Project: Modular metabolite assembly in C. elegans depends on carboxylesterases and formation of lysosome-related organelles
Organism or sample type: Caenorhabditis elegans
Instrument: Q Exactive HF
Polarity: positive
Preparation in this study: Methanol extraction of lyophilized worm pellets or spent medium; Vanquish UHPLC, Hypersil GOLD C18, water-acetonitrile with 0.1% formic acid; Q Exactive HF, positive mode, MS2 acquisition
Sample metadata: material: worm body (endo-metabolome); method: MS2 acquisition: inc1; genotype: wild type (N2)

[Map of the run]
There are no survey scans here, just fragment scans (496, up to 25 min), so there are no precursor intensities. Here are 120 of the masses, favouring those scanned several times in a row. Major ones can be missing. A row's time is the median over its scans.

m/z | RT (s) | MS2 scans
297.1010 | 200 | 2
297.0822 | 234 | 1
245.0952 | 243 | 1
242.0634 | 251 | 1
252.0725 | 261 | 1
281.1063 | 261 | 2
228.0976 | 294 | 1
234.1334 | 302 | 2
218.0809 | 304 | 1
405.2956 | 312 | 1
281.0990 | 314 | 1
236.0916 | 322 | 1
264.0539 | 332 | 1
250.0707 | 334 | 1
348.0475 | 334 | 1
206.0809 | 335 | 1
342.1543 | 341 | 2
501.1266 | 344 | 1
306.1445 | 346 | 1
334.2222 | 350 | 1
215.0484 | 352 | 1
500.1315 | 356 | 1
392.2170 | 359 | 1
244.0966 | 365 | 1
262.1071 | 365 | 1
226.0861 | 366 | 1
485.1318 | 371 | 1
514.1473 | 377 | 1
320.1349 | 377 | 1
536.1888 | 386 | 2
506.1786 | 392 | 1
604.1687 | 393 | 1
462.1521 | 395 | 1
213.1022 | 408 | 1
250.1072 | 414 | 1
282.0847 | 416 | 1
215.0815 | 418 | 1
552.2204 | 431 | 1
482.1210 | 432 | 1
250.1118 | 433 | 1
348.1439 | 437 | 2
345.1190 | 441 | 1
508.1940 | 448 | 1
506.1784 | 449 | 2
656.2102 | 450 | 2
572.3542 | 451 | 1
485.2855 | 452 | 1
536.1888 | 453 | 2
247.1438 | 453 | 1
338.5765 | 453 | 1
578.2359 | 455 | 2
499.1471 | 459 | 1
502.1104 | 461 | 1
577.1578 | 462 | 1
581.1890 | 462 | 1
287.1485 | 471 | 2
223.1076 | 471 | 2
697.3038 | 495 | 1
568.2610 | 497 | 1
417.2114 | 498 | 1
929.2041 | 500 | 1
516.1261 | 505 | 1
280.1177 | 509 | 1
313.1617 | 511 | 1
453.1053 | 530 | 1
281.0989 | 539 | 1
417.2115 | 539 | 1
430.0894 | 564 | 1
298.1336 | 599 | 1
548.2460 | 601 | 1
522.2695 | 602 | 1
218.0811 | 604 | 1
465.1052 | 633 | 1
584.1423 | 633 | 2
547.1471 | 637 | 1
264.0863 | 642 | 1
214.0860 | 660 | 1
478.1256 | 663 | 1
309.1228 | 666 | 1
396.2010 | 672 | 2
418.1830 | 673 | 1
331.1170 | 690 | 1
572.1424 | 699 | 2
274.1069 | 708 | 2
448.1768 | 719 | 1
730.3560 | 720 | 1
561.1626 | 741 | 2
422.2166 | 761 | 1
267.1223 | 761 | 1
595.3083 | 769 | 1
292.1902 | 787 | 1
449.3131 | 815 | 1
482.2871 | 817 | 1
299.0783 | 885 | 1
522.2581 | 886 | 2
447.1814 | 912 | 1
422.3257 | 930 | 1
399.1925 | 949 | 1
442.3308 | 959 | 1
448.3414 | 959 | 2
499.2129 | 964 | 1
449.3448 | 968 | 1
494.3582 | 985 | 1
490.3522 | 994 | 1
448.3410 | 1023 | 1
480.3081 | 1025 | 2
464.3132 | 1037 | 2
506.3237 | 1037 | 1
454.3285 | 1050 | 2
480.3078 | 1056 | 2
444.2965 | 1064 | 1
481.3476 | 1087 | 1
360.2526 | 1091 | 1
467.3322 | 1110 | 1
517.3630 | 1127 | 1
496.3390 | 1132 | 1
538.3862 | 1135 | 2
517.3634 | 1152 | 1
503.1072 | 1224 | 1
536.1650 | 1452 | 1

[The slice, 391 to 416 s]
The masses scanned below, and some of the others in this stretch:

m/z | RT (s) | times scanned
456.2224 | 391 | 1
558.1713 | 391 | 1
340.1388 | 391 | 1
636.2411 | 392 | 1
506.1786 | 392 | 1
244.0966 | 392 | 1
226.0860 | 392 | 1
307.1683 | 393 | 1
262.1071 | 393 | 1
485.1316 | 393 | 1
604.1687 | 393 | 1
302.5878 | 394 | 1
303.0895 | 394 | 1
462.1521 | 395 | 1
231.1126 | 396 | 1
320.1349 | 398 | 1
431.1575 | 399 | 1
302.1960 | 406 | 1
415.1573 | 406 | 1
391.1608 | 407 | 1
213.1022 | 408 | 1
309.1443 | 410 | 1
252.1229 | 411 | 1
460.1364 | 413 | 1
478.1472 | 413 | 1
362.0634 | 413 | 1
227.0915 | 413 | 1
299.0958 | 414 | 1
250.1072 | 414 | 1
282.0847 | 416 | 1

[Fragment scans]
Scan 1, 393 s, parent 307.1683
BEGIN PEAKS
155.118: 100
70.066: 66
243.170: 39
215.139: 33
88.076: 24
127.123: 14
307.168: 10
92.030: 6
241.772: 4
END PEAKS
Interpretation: Low-mass fragments fit 127.123 C7H15N2+, 88.076 C4H10NO+, 70.066 C4H8N+.

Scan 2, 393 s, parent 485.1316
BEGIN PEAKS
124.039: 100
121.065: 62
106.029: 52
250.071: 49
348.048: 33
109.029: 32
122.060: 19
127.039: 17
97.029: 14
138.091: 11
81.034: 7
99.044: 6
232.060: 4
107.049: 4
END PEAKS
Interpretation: Ion C20H26N2O10P+, likely [M+H]+ of C20H25N2O10P; structure open. Estimated probability 0.97.
Structure candidates for C20H25N2O10P [M+H]+, most likely first: NCCc1ccc(OC2OC(CO)C(O)C(OP(=O)(O)O)C2OC(=O)c2cccnc2)cc1: 0.23; NCCc1ccc(OC2OC(COC(=O)c3cccnc3)C(O)C(OP(=O)(O)O)C2O)cc1 (in silico): 0.09; not listed: 0.68
Assigned peaks: 138.091 C8H12NO+; 127.039 C6H7O3+; 124.039 C6H6NO2+; 122.060 C7H8NO+; 121.065 C8H9O+; 109.029 C6H5O2+; 107.049 C7H7O+; 106.029 C6H4NO+; 99.044 C5H7O2+; 97.029 C5H5O2+; 81.034 C5H5O+

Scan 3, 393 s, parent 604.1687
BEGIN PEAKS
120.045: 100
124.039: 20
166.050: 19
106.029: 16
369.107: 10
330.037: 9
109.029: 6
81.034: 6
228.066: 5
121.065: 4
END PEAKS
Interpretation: Ion C27H31N3O11P+, likely [M+H]+ of C27H30N3O11P; structure open. Estimated probability 0.98. Class: Benzene and substituted derivatives.
Structure candidates for C27H30N3O11P [M+H]+, most likely first: NCCc1ccc(OC2OC(COC(=O)c3ccccc3N)C(O)C(OP(=O)(O)O)C2OC(=O)c2cccnc2)cc1: 0.09; NCCc1ccc(OC2OC(COC(=O)c3cccnc3)C(O)C(OP(=O)(O)O)C2OC(=O)c2ccccc2N)cc1 (in silico): 0.05; not listed: 0.86
Assigned peaks: 369.107 C12H22N2O9P+; 228.066 C13H10NO3+; 166.050 C8H8NO3+; 124.039 C6H6NO2+; 121.065 C8H9O+; 120.045 C7H6NO+; 109.029 C6H5O2+; 106.029 C6H4NO+; 81.034 C5H5O+

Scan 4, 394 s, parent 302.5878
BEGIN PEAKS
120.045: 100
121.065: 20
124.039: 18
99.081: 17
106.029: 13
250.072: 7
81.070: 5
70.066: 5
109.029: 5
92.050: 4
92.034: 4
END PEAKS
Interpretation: Low-mass fragments fit 99.081 C6H11O+, 81.070 C6H9+.

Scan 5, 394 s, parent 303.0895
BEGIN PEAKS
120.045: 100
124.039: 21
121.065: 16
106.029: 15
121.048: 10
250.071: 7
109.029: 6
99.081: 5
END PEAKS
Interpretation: Low-mass fragments fit 124.039 C6H6NO2+, 121.065 C8H9O+, 109.029 C6H5O2+.

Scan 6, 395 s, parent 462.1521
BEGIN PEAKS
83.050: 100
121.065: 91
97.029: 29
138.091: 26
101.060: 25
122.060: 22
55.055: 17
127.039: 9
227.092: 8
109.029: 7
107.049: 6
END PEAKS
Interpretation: Candidate ion formulas, none certain: C24H25NNaO7+ 0.68. The first would be C24H25NO7 as [M+Na]+. Under C24H25NNaO7+: assigned ions: 227.092 C11H15O5+, 138.091 C8H12NO+, 127.039 C6H7O3+, 122.060 C7H8NO+, 121.065 C8H9O+, 109.029 C6H5O2+, 107.049 C7H7O+, 101.060 C5H9O2+, 97.029 C5H5O2+, 83.050 C5H7O+, 55.055 C4H7+.

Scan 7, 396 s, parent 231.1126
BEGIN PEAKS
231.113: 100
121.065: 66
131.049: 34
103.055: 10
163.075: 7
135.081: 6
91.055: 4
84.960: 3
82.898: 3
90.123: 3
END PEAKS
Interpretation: Tentative composition C13H15N2O2+. Estimated probability 0.71.
Assigned peaks: 231.113 precursor; 135.081 C9H11O+; 131.049 C9H7O+; 121.065 C8H9O+; 103.055 C8H7+; 91.055 C7H7+

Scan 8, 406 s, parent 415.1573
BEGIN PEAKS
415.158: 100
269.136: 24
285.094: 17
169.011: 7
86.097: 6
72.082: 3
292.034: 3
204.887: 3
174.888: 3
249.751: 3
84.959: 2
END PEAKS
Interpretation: Low-mass fragments fit 86.097 C5H12N+, 72.082 C4H10N+.

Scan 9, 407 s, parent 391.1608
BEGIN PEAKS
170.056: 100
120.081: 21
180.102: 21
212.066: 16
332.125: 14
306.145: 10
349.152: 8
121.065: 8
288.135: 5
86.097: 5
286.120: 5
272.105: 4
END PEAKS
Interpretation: Ion C18H23N4O6+, likely [M+H]+ of C18H22N4O6; structure open. Estimated probability 0.95.
Assigned peaks: 349.152 C16H21N4O5+; 332.125 C16H18N3O5+; 306.145 C15H20N3O4+; 288.135 C15H18N3O3+; 286.120 C15H16N3O3+; 272.105 C14H14N3O3+; 212.066 C8H10N3O4+; 180.102 C10H14NO2+; 170.056 C6H8N3O3+; 121.065 C8H9O+; 120.081 C8H10N+; 86.097 C5H12N+

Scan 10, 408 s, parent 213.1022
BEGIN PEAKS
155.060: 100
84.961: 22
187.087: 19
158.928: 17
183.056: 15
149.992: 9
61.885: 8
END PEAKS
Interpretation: [M+H]+ of C13H12N2O; best candidate, uncertain: Harmine, COc1ccc2c(c1)[nH]c1c(C)nccc12. Estimated probability 0.52. Class: Indoles and derivatives.
Structure candidates for C13H12N2O [M+H]+, most likely first: Harmine, COc1ccc2c(c1)[nH]c1c(C)nccc12: 0.52; not listed: 0.48
Assigned peaks: 187.087 C11H11N2O+; 183.056 C11H7N2O+; 155.060 C10H7N2+

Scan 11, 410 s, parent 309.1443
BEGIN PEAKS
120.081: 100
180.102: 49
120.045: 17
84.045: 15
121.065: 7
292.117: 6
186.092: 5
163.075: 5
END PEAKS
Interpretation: Ion C15H21N2O5+, likely [M+H]+ of C15H20N2O5; structure open. Estimated probability 0.99.
Structure candidates for C15H20N2O5 [M+H]+, most likely first: COC(=O)C(Cc1ccccc1)NC(=O)CCC(N)C(=O)O (in silico): 0.23; not listed: 0.77
Assigned peaks: 186.092 C12H12NO+; 180.102 C10H14NO2+; 163.075 C10H11O2+; 121.065 C8H9O+; 120.081 C8H10N+; 120.045 C7H6NO+; 84.045 C4H6NO+

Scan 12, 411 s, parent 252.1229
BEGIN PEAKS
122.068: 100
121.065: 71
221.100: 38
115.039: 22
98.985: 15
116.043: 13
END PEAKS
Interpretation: The ion is C13H18NO4+. Some main peaks are unassigned, so the spectrum may be mixed.

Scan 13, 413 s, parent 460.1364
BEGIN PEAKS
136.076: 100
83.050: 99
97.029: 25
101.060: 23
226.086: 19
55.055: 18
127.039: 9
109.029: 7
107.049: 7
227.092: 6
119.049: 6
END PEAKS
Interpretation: Candidate ion formulas, none certain: C24H23NNaO7+ 0.26. Low-mass fragments fit 109.029 C6H5O2+, 107.049 C7H7O+, 101.060 C5H9O2+, 97.029 C5H5O2+, 83.050 C5H7O+, 55.055 C4H7+.

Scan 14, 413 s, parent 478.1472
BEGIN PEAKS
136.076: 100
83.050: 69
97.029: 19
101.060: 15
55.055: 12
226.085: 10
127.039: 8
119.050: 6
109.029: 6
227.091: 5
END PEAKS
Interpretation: Candidate ion formulas, none certain: C24H25NNaO8+ 0.51. The first would be C24H25NO8 as [M+Na]+. Under C24H25NNaO8+: fragment formulas: 227.091 C11H15O5+, 226.085 C12H13NNaO2+, 136.076 C8H10NO+, 127.039 C6H7O3+, 119.050 C8H7O+, 109.029 C6H5O2+, 101.060 C5H9O2+, 97.029 C5H5O2+, 83.050 C5H7O+, 55.055 C4H7+.

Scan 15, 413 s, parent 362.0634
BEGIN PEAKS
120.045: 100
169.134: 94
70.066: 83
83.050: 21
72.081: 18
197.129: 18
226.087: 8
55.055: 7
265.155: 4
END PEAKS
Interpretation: Candidate ion formulas, none certain: C10H17N3NaO8S+ 0.10. Low-mass fragments fit 83.050 C5H7O+, 72.081 C4H10N+, 70.066 C4H8N+.

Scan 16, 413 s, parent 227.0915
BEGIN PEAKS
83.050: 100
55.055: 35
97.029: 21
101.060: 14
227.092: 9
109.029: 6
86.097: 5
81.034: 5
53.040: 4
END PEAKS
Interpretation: The ion is C11H15O5+. Estimated probability 1.00.
Assigned peaks: 227.092 precursor; 109.029 C6H5O2+; 101.060 C5H9O2+; 97.029 C5H5O2+; 83.050 C5H7O+; 81.034 C5H5O+; 55.055 C4H7+; 53.040 C4H5+

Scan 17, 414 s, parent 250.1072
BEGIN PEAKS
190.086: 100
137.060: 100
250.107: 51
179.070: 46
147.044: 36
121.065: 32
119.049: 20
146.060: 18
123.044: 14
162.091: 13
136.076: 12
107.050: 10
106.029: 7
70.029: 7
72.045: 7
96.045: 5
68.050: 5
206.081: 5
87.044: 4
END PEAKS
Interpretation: The ion is C13H16NO4+. Estimated probability 0.99.
Structure candidates for C13H15NO4 [M+H]+, most likely first: COC(=O)C(Cc1ccc(O)cc1)NC=CC=O: 0.21; not listed: 0.79
Assigned peaks: 250.107 precursor; 206.081 C11H12NO3+; 190.086 C11H12NO2+; 179.070 C10H11O3+; 162.091 C10H12NO+; 147.044 C9H7O2+; 146.060 C9H8NO+; 137.060 C8H9O2+; 136.076 C8H10NO+; 123.044 C7H7O2+; 121.065 C8H9O+; 119.049 C8H7O+; 107.050 C7H7O+; 106.029 C6H4NO+; 96.045 C5H6NO+; 87.044 C4H7O2+; 72.045 C3H6NO+; 70.029 C3H4NO+; 68.050 C4H6N+

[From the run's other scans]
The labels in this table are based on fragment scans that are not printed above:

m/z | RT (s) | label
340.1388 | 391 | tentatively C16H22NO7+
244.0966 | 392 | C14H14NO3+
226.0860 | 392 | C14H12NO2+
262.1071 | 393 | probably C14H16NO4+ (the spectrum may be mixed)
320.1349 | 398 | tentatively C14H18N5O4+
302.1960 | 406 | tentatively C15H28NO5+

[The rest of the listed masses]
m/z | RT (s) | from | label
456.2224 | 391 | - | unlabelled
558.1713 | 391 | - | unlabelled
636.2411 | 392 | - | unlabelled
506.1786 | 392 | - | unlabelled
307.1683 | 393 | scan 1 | unlabelled
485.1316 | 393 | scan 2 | probably C20H25N2O10P [M+H]+
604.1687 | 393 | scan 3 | probably C27H30N3O11P [M+H]+
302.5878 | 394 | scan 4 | unlabelled
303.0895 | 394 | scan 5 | unlabelled
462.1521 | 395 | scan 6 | unlabelled
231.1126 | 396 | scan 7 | tentatively C13H15N2O2+
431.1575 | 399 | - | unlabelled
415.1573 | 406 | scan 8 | unlabelled
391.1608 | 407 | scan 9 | probably C18H22N4O6 [M+H]+
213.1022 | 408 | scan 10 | tentatively Harmine, C13H12N2O [M+H]+
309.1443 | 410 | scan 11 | probably C15H20N2O5 [M+H]+
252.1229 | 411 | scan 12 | probably C13H18NO4+ (the spectrum may be mixed)
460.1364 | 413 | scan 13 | unlabelled
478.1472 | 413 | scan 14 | unlabelled
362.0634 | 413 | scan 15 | unlabelled
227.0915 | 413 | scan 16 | C11H15O5+
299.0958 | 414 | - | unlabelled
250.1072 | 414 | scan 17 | C13H16NO4+
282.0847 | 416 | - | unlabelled